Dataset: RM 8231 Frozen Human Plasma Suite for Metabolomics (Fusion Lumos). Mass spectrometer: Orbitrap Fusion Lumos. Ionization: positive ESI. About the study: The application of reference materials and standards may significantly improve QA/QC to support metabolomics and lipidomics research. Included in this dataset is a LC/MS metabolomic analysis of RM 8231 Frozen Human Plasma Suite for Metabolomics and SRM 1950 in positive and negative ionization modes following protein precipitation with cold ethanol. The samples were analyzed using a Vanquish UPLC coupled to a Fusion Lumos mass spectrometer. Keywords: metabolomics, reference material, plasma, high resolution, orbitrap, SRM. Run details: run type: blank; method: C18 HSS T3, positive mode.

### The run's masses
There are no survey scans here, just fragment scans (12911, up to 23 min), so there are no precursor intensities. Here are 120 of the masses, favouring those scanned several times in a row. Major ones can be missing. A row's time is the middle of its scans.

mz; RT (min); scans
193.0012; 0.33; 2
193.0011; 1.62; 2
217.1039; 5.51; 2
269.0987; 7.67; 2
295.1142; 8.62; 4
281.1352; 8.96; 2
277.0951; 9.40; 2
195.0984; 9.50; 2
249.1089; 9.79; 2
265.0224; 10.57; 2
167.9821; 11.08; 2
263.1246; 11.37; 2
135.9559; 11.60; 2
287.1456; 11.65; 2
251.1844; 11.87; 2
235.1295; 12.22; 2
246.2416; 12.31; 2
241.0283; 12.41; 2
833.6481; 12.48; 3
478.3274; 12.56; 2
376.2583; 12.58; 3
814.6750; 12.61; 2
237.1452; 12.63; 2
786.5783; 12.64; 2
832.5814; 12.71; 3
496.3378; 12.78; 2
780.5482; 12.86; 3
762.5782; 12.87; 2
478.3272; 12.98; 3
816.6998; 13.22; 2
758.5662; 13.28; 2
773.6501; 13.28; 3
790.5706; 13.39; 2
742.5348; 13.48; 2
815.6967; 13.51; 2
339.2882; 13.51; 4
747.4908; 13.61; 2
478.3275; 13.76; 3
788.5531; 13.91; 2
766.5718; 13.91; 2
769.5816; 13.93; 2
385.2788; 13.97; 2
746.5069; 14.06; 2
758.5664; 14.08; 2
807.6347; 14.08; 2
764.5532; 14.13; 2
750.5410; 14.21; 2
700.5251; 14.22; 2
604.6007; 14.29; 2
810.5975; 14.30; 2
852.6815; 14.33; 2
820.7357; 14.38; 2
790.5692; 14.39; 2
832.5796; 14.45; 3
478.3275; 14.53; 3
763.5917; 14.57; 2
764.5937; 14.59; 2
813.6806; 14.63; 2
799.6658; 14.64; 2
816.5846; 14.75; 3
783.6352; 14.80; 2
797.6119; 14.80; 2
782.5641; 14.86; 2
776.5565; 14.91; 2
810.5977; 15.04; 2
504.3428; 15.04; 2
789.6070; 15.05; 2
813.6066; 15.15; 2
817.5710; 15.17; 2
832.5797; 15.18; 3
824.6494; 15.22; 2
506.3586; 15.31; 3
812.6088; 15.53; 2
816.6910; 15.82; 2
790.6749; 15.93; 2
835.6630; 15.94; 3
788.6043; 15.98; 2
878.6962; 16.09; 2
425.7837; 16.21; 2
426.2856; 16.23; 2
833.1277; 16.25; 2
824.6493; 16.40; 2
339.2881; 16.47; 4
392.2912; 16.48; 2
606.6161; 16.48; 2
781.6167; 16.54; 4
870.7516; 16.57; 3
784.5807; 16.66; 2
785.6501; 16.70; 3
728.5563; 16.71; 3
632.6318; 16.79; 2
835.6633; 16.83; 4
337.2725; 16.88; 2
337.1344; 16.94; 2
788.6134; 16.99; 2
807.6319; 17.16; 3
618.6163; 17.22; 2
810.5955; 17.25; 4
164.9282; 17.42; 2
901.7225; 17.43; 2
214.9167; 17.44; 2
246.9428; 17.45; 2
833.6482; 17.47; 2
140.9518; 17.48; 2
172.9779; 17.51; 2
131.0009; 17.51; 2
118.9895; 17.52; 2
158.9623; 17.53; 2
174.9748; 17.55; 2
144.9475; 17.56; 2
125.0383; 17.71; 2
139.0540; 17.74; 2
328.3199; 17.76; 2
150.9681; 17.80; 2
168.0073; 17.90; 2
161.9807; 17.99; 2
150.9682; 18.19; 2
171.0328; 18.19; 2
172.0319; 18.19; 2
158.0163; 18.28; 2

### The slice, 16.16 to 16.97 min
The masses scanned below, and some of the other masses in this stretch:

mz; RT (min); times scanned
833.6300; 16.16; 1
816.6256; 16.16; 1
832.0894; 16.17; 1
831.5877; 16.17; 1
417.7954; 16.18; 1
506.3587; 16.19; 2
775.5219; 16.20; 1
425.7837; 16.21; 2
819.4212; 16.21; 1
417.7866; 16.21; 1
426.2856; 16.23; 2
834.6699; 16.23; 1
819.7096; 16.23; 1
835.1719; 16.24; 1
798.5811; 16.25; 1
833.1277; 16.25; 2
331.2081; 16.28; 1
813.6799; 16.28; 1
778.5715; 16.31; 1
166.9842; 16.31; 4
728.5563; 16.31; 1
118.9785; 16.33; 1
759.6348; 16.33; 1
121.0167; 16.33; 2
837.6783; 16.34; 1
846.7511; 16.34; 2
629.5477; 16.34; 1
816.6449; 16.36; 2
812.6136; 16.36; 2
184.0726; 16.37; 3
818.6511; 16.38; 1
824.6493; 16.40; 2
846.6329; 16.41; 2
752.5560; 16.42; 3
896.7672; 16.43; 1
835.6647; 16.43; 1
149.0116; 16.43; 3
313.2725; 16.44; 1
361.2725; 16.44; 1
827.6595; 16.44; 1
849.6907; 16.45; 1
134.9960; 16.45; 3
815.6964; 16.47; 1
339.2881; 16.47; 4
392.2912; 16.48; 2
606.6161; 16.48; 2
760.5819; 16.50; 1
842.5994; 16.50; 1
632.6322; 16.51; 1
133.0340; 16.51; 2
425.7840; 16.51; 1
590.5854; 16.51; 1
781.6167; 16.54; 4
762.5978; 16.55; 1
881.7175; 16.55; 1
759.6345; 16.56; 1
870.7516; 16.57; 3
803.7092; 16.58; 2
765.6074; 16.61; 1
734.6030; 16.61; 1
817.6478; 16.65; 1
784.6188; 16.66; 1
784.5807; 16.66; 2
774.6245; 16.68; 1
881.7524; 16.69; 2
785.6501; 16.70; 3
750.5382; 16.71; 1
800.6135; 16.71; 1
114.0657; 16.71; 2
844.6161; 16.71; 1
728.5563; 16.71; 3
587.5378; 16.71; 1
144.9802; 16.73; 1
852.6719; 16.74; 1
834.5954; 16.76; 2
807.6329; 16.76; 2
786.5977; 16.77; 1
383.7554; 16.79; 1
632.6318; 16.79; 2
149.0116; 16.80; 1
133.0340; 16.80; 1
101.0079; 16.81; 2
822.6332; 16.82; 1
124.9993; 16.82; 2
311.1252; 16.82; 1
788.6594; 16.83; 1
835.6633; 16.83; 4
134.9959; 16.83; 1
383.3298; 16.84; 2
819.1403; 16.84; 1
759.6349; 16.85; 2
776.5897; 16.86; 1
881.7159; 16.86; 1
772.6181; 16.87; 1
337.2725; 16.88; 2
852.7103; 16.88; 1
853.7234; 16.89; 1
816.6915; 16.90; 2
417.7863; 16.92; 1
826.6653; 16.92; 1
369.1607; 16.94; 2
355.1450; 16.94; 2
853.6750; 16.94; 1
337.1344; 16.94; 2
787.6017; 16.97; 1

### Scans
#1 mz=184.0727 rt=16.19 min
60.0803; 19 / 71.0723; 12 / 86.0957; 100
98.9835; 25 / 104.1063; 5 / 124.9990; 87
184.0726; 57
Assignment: Ion formula C5H15NO4P+; adduct and structure open. Possibly formed in the source.
Peak assignments: 60.0803: C3H10N+ | 86.0957: C5H12N+ loss of H3PO4 | 98.9835: H4O4P+ loss of C5H11N | 104.1063: C5H14NO+ loss of HPO3 | 124.9990: C2H6O4P+ loss of C3H9N | 184.0726: precursor

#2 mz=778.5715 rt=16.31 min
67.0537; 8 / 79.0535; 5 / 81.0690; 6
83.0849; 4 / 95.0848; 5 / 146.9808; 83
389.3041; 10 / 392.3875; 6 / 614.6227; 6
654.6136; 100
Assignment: Best ion formula, uncertain: C45H81NO7P+. A better scan would help confirm this.
Peak assignments: 67.0537: C5H7+ | 79.0535: C6H7+ | 81.0690: C6H9+ | 83.0849: C6H11+ | 95.0848: C7H11+ | 389.3041: C28H39N+• | 654.6136: C44H80NO2+

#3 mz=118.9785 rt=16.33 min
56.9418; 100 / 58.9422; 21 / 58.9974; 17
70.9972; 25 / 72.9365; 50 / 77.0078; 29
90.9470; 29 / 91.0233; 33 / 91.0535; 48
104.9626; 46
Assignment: Reads as iron adduct ion (FeC2H7O2+).

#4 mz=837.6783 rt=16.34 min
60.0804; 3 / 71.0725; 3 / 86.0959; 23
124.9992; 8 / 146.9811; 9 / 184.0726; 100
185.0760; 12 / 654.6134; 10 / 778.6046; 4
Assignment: Best ion formula, uncertain: C47H95N2NaO6P+.
Peak assignments: 86.0959: C5H12N+ | 146.9811: C2H5NaO4P+

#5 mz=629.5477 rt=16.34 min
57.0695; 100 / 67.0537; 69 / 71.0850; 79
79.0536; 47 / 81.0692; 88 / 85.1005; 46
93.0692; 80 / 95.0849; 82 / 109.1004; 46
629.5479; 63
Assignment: Best ion formula, uncertain: C41H73O4+.
Peak assignments: 57.0695: C4H9+ | 67.0537: C5H7+ | 71.0850: C5H11+ | 79.0536: C6H7+ | 81.0692: C6H9+ | 85.1005: C6H13+ | 93.0692: C7H9+ | 95.0849: C7H11+ | 109.1004: C8H13+ | 629.5479: precursor

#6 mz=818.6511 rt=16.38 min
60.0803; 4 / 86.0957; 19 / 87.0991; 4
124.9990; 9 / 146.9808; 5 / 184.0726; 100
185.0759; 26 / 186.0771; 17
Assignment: Likely the lipid PC 38:1 (C46H90NO8P, [M+H]+). The selected precursor is its M+2 isotope peak.

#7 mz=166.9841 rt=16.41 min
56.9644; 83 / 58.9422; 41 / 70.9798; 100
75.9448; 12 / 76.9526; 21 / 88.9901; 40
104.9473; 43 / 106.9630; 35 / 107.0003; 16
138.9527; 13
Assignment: Likely inorganic or metal-containing ion.

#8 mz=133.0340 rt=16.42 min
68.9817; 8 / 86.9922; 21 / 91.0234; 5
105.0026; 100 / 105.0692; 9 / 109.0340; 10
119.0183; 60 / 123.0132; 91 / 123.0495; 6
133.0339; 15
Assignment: Reads as magnesium adduct ion (MgC3H9O4+).

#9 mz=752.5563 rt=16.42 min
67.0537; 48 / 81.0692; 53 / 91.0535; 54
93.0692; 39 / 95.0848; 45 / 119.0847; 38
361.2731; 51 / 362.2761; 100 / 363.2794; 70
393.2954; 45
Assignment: Ion formula C43H79NO7P+; adduct and structure open. Class: Glycerophospholipids.
Peak assignments: 67.0537: C5H7+ | 81.0692: C6H9+ | 91.0535: C7H7+ | 93.0692: C7H9+ | 95.0848: C7H11+ | 119.0847: C9H11+ | 361.2731: C26H35N+•

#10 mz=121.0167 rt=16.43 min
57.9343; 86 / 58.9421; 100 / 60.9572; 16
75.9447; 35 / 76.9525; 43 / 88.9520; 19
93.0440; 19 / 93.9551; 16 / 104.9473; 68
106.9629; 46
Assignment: Likely inorganic or metal-containing ion.

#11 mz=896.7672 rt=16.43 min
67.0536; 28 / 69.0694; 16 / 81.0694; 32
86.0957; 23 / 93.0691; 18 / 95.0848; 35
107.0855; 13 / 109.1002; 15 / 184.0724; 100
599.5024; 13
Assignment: Low-mass fragments fit 109.1002 C8H13+, 95.0848 C7H11+, 93.0691 C7H9+, 86.0957 C5H12N+, 81.0694 C6H9+, 69.0694 C5H9+, 67.0536 C5H7+.

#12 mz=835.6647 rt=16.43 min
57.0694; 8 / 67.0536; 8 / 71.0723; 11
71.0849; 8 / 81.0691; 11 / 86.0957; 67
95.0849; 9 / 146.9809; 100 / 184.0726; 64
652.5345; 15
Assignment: Best ion formula, uncertain: C47H93N2NaO6P+.
Peak assignments: 57.0694: C4H9+ | 67.0536: C5H7+ | 71.0849: C5H11+ | 81.0691: C6H9+ | 86.0957: C5H12N+ | 95.0849: C7H11+ | 146.9809: C2H5NaO4P+ | 652.5345: C37H76NNaO4P+

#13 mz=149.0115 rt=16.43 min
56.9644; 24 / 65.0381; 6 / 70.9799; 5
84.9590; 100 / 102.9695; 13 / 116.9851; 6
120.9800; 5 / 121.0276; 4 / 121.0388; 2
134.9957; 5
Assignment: Reads as calcium adduct ion (CaC3H9O4+).

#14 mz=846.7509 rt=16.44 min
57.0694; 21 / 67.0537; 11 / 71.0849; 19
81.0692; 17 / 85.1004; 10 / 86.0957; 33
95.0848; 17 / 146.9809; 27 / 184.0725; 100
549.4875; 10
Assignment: Low-mass fragments fit 95.0848 C7H11+, 86.0957 C5H12N+, 85.1004 C6H13+, 81.0692 C6H9+, 71.0849 C5H11+, 67.0537 C5H7+, 57.0694 C4H9+.

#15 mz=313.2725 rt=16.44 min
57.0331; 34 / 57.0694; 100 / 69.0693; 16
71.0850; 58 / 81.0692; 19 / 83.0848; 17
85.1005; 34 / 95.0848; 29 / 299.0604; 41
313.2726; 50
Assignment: Tentatively the lipid MG 16:0 (C19H38O4, [M+H-H2O]+).
Peak assignments: 57.0331: C3H5O+ | 57.0694: C4H9+ | 69.0693: C5H9+ | 71.0850: C5H11+ | 81.0692: C6H9+ | 83.0848: C6H11+ | 85.1005: C6H13+ | 95.0848: C7H11+ | 313.2726: precursor

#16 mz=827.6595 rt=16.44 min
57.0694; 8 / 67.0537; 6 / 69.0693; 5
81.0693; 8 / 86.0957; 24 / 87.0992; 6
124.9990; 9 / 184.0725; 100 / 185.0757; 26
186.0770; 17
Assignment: Low-mass fragments fit 86.0957 C5H12N+, 81.0693 C6H9+, 69.0693 C5H9+, 67.0537 C5H7+, 57.0694 C4H9+.

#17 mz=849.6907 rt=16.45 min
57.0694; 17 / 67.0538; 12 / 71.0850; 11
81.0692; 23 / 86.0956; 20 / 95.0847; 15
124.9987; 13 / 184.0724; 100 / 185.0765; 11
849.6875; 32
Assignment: Low-mass fragments fit 95.0847 C7H11+, 86.0956 C5H12N+, 81.0692 C6H9+, 71.0850 C5H11+, 67.0538 C5H7+, 57.0694 C4H9+.

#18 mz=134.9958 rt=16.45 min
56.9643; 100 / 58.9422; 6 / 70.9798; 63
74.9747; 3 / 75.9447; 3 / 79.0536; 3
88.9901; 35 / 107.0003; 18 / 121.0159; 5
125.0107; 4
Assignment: Reads as calcium adduct ion (CaC2H7O4+).

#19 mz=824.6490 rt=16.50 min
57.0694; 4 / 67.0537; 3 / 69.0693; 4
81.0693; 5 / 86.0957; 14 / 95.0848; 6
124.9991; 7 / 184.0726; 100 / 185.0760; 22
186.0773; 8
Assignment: Lipid: PC O-40:4 (C48H90NO7P, [M+H]+). Sum composition; the individual chains are not resolved.
Peak assignments: 57.0694: C4H9+ | 81.0693: C6H9+ | 86.0957: C5H12N+ | 95.0848: C7H11+ | 124.9991: C2H6O4P+ | 184.0726: C5H15NO4P+

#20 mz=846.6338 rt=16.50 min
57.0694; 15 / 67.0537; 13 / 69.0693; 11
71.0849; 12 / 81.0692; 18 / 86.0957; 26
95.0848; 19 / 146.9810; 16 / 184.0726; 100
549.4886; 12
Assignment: Comes out with scan 19, and together they fit one molecule, C48H90NO7P, as [M+H]+ there and [M+Na]+ here. The ion is then C48H90NNaO7P+.
Peak assignments: 57.0694: C4H9+ | 67.0537: C5H7+ | 69.0693: C5H9+ | 71.0849: C5H11+ | 81.0692: C6H9+ | 86.0957: C5H12N+ | 95.0848: C7H11+ | 146.9810: C2H5NaO4P+

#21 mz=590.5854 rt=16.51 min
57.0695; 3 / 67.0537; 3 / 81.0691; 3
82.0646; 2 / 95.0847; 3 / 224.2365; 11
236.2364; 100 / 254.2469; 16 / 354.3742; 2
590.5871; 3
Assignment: Candidate ion formulas, none certain: C39H76NO2+ 0.84. Assuming C39H76NO2+: peaks explained: 254.2469 C16H32NO+, 236.2364 C16H30N+, 224.2365 C15H30N+.

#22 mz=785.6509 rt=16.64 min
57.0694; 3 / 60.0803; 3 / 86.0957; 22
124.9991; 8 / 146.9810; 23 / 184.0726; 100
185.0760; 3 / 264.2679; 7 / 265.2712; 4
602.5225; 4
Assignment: [M+H]+ of SM 40:2;O2, C45H89N2O6P.
Peak assignments: 86.0957: C5H12N+ | 124.9991: C2H6O4P+ | 184.0726: C5H15NO4P+

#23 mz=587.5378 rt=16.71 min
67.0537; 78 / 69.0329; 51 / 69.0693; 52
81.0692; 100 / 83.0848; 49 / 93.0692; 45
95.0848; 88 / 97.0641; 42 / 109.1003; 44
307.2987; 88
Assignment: Ion formula C39H71O3+; adduct and structure open.
Peak assignments: 67.0537: C5H7+ | 69.0329: C4H5O+ | 69.0693: C5H9+ | 81.0692: C6H9+ | 83.0848: C6H11+ | 93.0692: C7H9+ | 95.0848: C7H11+ | 97.0641: C6H9O+ | 109.1003: C8H13+

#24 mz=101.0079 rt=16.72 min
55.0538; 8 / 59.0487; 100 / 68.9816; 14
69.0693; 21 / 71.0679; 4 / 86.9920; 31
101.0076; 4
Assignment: Reads as magnesium adduct ion (MgC2H5O3+). A better scan would help confirm this.

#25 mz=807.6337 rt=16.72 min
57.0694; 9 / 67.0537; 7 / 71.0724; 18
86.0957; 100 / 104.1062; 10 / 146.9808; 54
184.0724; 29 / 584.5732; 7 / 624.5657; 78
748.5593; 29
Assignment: Elutes with scan 22, and the two masses fit one molecule, C45H89N2O6P, as [M+H]+ there and [M+Na]+ here. That would make the ion C45H89N2NaO6P+.
Peak assignments: 57.0694: C4H9+ | 67.0537: C5H7+ | 86.0957: C5H12N+ | 104.1062: C5H14NO+ | 146.9808: C2H5NaO4P+ | 584.5732: C40H74NO+

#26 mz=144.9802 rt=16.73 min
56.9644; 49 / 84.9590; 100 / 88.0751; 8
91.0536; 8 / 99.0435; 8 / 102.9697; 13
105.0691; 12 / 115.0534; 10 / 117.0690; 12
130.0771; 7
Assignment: Mass differences fit C2H2O to 102.9697, C2H4O2 to 84.9590.

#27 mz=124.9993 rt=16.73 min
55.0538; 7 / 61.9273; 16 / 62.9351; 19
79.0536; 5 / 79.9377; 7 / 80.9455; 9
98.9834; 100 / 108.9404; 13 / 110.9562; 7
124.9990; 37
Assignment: Best ion formula, uncertain: C2H6O4P+. Possibly formed in the source.
Peak assignments: 98.9834: H4O4P+ loss of C2H2 | 124.9990: precursor

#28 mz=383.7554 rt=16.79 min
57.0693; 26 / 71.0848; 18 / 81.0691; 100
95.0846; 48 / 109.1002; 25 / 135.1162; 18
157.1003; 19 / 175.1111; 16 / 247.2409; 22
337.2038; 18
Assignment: Low-mass fragments fit 157.1003 C12H13+, 135.1162 C10H15+, 109.1002 C8H13+, 95.0846 C7H11+, 81.0691 C6H9+, 71.0848 C5H11+, 57.0693 C4H9+.

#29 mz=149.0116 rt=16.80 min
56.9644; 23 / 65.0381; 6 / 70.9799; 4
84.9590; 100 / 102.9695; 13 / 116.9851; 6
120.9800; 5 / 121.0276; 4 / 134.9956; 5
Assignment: Reads as calcium adduct ion (CaC3H9O4+).

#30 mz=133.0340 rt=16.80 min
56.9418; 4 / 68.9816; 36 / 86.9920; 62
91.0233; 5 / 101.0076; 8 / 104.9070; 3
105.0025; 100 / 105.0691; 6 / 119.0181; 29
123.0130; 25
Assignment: Reads as magnesium adduct ion (MgC3H9O4+).

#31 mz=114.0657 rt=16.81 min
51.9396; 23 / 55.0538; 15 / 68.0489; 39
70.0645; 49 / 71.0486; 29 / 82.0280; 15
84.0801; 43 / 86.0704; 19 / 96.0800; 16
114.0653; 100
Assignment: C4H8N3O+; most likely C4H7N3O as [M+H]+. No structure assigned.

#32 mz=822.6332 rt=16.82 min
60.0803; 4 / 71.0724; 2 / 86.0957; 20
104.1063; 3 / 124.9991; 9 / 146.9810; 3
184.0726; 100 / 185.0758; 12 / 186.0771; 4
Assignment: Likely the lipid PC O-40:5 (C48H88NO7P, [M+H]+).
Peak assignments: 86.0957: C5H12N+ | 124.9991: C2H6O4P+ | 184.0726: C5H15NO4P+

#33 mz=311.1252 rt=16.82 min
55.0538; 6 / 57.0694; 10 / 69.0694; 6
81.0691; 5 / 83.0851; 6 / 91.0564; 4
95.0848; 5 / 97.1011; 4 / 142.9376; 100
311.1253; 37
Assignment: Best ion formula, uncertain: C14H28ClOS2+. A better scan would help confirm this.
Peak assignments: 55.0538: C4H7+ | 57.0694: C4H9+ | 69.0694: C5H9+ | 81.0691: C6H9+ | 83.0851: C6H11+ | 95.0848: C7H11+ | 142.9376: C2H4ClOS2+ | 311.1253: precursor

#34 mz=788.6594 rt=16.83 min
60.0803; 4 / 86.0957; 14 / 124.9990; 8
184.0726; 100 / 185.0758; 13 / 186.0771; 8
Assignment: Best ion formula, uncertain: C44H91N3O6P+. Another ion of the same compound would help confirm this.
Peak assignments: 86.0957: C5H12N+ | 124.9990: C2H6O4P+ | 184.0726: C5H15NO4P+

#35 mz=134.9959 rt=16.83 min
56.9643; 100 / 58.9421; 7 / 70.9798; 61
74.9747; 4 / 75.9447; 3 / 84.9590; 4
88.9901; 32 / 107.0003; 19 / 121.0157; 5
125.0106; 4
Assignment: Reads as calcium adduct ion (CaC2H7O4+).

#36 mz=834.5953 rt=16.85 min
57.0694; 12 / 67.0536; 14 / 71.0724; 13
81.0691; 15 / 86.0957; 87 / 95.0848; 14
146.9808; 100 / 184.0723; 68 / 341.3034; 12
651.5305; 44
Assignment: C46H86NNaO8P+; most likely C46H86NO8P as [M+Na]+. No structure assigned. Class: Glycerophospholipids.
Peak assignments: 57.0694: C4H9+ | 67.0536: C5H7+ | 81.0691: C6H9+ | 86.0957: C5H12N+ | 95.0848: C7H11+ | 146.9808: C2H5NaO4P+ | 341.3034: C21H41O3+ | 651.5305: C43H71O4+

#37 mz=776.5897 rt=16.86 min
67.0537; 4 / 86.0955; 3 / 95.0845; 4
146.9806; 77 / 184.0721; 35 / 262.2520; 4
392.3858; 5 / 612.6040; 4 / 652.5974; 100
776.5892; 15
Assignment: Best ion formula, uncertain: C44H84NNaO6P+. Another ion of the same compound would help confirm this.
Peak assignments: 146.9806: C2H5NaO4P+ | 262.2520: C18H32N+ | 392.3858: C26H50NO+ | 612.6040: C42H78NO+ | 652.5974: C42H79NNaO2+ | 776.5892: precursor

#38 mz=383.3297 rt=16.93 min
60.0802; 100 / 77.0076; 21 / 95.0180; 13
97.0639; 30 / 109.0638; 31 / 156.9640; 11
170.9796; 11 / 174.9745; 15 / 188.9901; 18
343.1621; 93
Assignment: Ion formula C27H43O+; adduct and structure open. A better scan would help confirm this. Much of the strong signal is not assigned to this ion.

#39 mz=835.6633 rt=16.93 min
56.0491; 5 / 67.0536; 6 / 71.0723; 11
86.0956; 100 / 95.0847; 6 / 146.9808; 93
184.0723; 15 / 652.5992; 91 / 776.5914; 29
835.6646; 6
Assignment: [M+Na]+ of SM 42:2;O2, C47H93N2O6P.
Peak assignments: 56.0491: C3H6N+ | 67.0536: C5H7+ | 86.0956: C5H12N+ | 95.0847: C7H11+ | 146.9808: C2H5NaO4P+ | 652.5992: C44H78NO2+ | 835.6646: precursor

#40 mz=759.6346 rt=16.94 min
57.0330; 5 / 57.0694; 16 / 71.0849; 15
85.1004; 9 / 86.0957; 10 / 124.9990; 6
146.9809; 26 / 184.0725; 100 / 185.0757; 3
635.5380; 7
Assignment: C43H88N2O6P+; most likely C43H87N2O6P as [M+H]+. No structure assigned. Class: Sphingolipids.
Peak assignments: 57.0330: C3H5O+ | 57.0694: C4H9+ | 71.0849: C5H11+ | 85.1004: C6H13+ | 86.0957: C5H12N+ | 124.9990: C2H6O4P+ | 184.0725: C5H15NO4P+

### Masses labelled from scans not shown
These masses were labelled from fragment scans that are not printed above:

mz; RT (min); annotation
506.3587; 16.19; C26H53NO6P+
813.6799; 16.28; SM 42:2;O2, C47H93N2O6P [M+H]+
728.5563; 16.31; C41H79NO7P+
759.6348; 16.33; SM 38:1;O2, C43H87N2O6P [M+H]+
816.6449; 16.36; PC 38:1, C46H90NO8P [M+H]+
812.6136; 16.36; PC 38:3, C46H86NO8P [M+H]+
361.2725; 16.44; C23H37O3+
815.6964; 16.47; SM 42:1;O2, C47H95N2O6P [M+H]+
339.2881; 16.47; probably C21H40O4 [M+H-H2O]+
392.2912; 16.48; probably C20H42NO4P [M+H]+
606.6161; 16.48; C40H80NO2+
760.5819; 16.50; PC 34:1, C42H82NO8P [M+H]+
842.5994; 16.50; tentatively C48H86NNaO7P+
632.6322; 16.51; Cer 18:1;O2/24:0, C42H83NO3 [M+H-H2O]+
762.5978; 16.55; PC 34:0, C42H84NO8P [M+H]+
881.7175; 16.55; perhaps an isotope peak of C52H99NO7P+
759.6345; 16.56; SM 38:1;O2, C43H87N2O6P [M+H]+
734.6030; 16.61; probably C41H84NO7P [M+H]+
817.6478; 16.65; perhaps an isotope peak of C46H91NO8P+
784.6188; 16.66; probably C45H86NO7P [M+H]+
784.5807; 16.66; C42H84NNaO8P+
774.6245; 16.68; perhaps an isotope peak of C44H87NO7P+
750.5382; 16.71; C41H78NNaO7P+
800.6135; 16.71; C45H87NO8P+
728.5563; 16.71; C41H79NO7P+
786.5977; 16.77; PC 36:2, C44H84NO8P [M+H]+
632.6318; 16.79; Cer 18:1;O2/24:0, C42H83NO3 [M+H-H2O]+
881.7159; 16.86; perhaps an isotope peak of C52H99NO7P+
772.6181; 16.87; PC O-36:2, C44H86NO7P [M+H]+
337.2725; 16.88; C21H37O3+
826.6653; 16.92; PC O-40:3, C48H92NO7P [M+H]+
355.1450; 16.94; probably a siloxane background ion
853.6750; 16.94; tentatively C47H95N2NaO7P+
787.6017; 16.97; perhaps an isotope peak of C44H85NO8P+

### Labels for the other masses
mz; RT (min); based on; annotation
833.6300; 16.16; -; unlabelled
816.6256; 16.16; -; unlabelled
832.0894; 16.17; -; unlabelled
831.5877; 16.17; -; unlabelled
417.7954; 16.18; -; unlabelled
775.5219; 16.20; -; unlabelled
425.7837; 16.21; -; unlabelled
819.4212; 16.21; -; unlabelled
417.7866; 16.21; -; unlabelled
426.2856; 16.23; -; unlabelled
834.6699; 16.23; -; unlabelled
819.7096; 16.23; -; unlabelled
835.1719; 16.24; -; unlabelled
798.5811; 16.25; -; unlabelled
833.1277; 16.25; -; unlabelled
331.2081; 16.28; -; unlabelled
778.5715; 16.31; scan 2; tentatively C45H81NO7P+
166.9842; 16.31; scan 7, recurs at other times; probably an inorganic or metal-containing ion (perhaps background, or a peak's tail)
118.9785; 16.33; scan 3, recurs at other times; probably an iron adduct ion (perhaps background, or a peak's tail)
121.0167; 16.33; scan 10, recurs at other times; probably an inorganic or metal-containing ion (perhaps background, or a peak's tail)
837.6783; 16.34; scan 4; tentatively C47H95N2NaO6P+
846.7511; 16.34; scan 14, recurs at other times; unlabelled (perhaps background, or a peak's tail)
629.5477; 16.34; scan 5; tentatively C41H73O4+
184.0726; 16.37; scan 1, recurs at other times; C5H15NO4P+ (perhaps background, or a peak's tail)
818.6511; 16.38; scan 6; perhaps an isotope peak of C46H91NO8P+
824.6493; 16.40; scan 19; PC O-40:4, C48H90NO7P [M+H]+
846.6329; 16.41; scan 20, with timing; probably [M+Na]+ of the molecule that gives 824.6493 (PC O-40:4)
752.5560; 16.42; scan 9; C43H79NO7P+
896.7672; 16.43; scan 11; unlabelled
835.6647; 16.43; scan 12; tentatively C47H93N2NaO6P+
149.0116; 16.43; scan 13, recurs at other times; probably a calcium adduct ion (perhaps background, or a peak's tail)
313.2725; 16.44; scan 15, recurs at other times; tentatively MG 16:0, C19H38O4 [M+H-H2O]+ (perhaps background, or a peak's tail)
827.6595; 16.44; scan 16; unlabelled
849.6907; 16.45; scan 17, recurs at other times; unlabelled (perhaps background, or a peak's tail)
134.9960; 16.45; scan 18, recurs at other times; probably a calcium adduct ion (perhaps background, or a peak's tail)
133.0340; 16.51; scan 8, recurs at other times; probably a magnesium adduct ion (perhaps background, or a peak's tail)
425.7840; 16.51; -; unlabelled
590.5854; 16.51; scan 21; unlabelled
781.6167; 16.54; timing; probably [M+Na]+ of the molecule that gives 759.6345 (SM 38:1;O2)
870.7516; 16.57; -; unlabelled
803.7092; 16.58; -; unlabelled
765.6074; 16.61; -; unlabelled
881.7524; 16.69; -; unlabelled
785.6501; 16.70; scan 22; SM 40:2;O2, C45H89N2O6P [M+H]+
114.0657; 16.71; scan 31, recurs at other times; probably C4H7N3O [M+H]+ (perhaps background, or a peak's tail)
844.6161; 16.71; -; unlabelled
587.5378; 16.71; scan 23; C39H71O3+
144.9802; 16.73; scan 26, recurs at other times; unlabelled (perhaps background, or a peak's tail)
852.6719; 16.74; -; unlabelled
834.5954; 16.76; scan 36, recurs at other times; probably C46H86NO8P [M+Na]+ (perhaps background, or a peak's tail)
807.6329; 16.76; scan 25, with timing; probably [M+Na]+ of the molecule that gives 785.6501 (SM 40:2;O2)
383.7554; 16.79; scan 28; unlabelled
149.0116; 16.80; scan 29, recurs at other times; probably a calcium adduct ion (perhaps background, or a peak's tail)
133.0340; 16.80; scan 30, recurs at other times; probably a magnesium adduct ion (perhaps background, or a peak's tail)
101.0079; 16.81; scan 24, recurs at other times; probably a magnesium adduct ion (perhaps background, or a peak's tail)
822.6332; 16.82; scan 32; likely PC O-40:5, C48H88NO7P [M+H]+
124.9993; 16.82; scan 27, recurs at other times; tentatively C2H6O4P+ (perhaps background, or a peak's tail)
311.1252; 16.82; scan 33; tentatively C14H28ClOS2+
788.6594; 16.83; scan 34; tentatively C44H91N3O6P+
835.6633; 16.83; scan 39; SM 42:2;O2, C47H93N2O6P [M+Na]+
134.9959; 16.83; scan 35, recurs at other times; probably a calcium adduct ion (perhaps background, or a peak's tail)
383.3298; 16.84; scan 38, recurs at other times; probably C27H43O+ (the spectrum may be mixed) (perhaps background, or a peak's tail)
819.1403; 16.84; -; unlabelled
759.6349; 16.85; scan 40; probably C43H87N2O6P [M+H]+
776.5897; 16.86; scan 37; tentatively C44H84NNaO6P+
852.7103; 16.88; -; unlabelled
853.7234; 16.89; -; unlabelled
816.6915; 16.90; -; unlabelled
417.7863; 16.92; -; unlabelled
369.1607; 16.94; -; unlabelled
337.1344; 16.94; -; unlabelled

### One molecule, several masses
- At 16.40 min, 2 masses probably come from one molecule, PC O-40:4 (C48H90NO7P): 824.6493 [M+H]+ and 846.6329 [M+Na]+.
- At 16.56 min, 2 masses probably come from one molecule, SM 38:1;O2 (C43H87N2O6P): 759.6345 [M+H]+ and 781.6167 [M+Na]+.
- At 16.70 min, 2 masses probably come from one molecule, SM 40:2;O2 (C45H89N2O6P): 785.6501 [M+H]+ and 807.6329 [M+Na]+.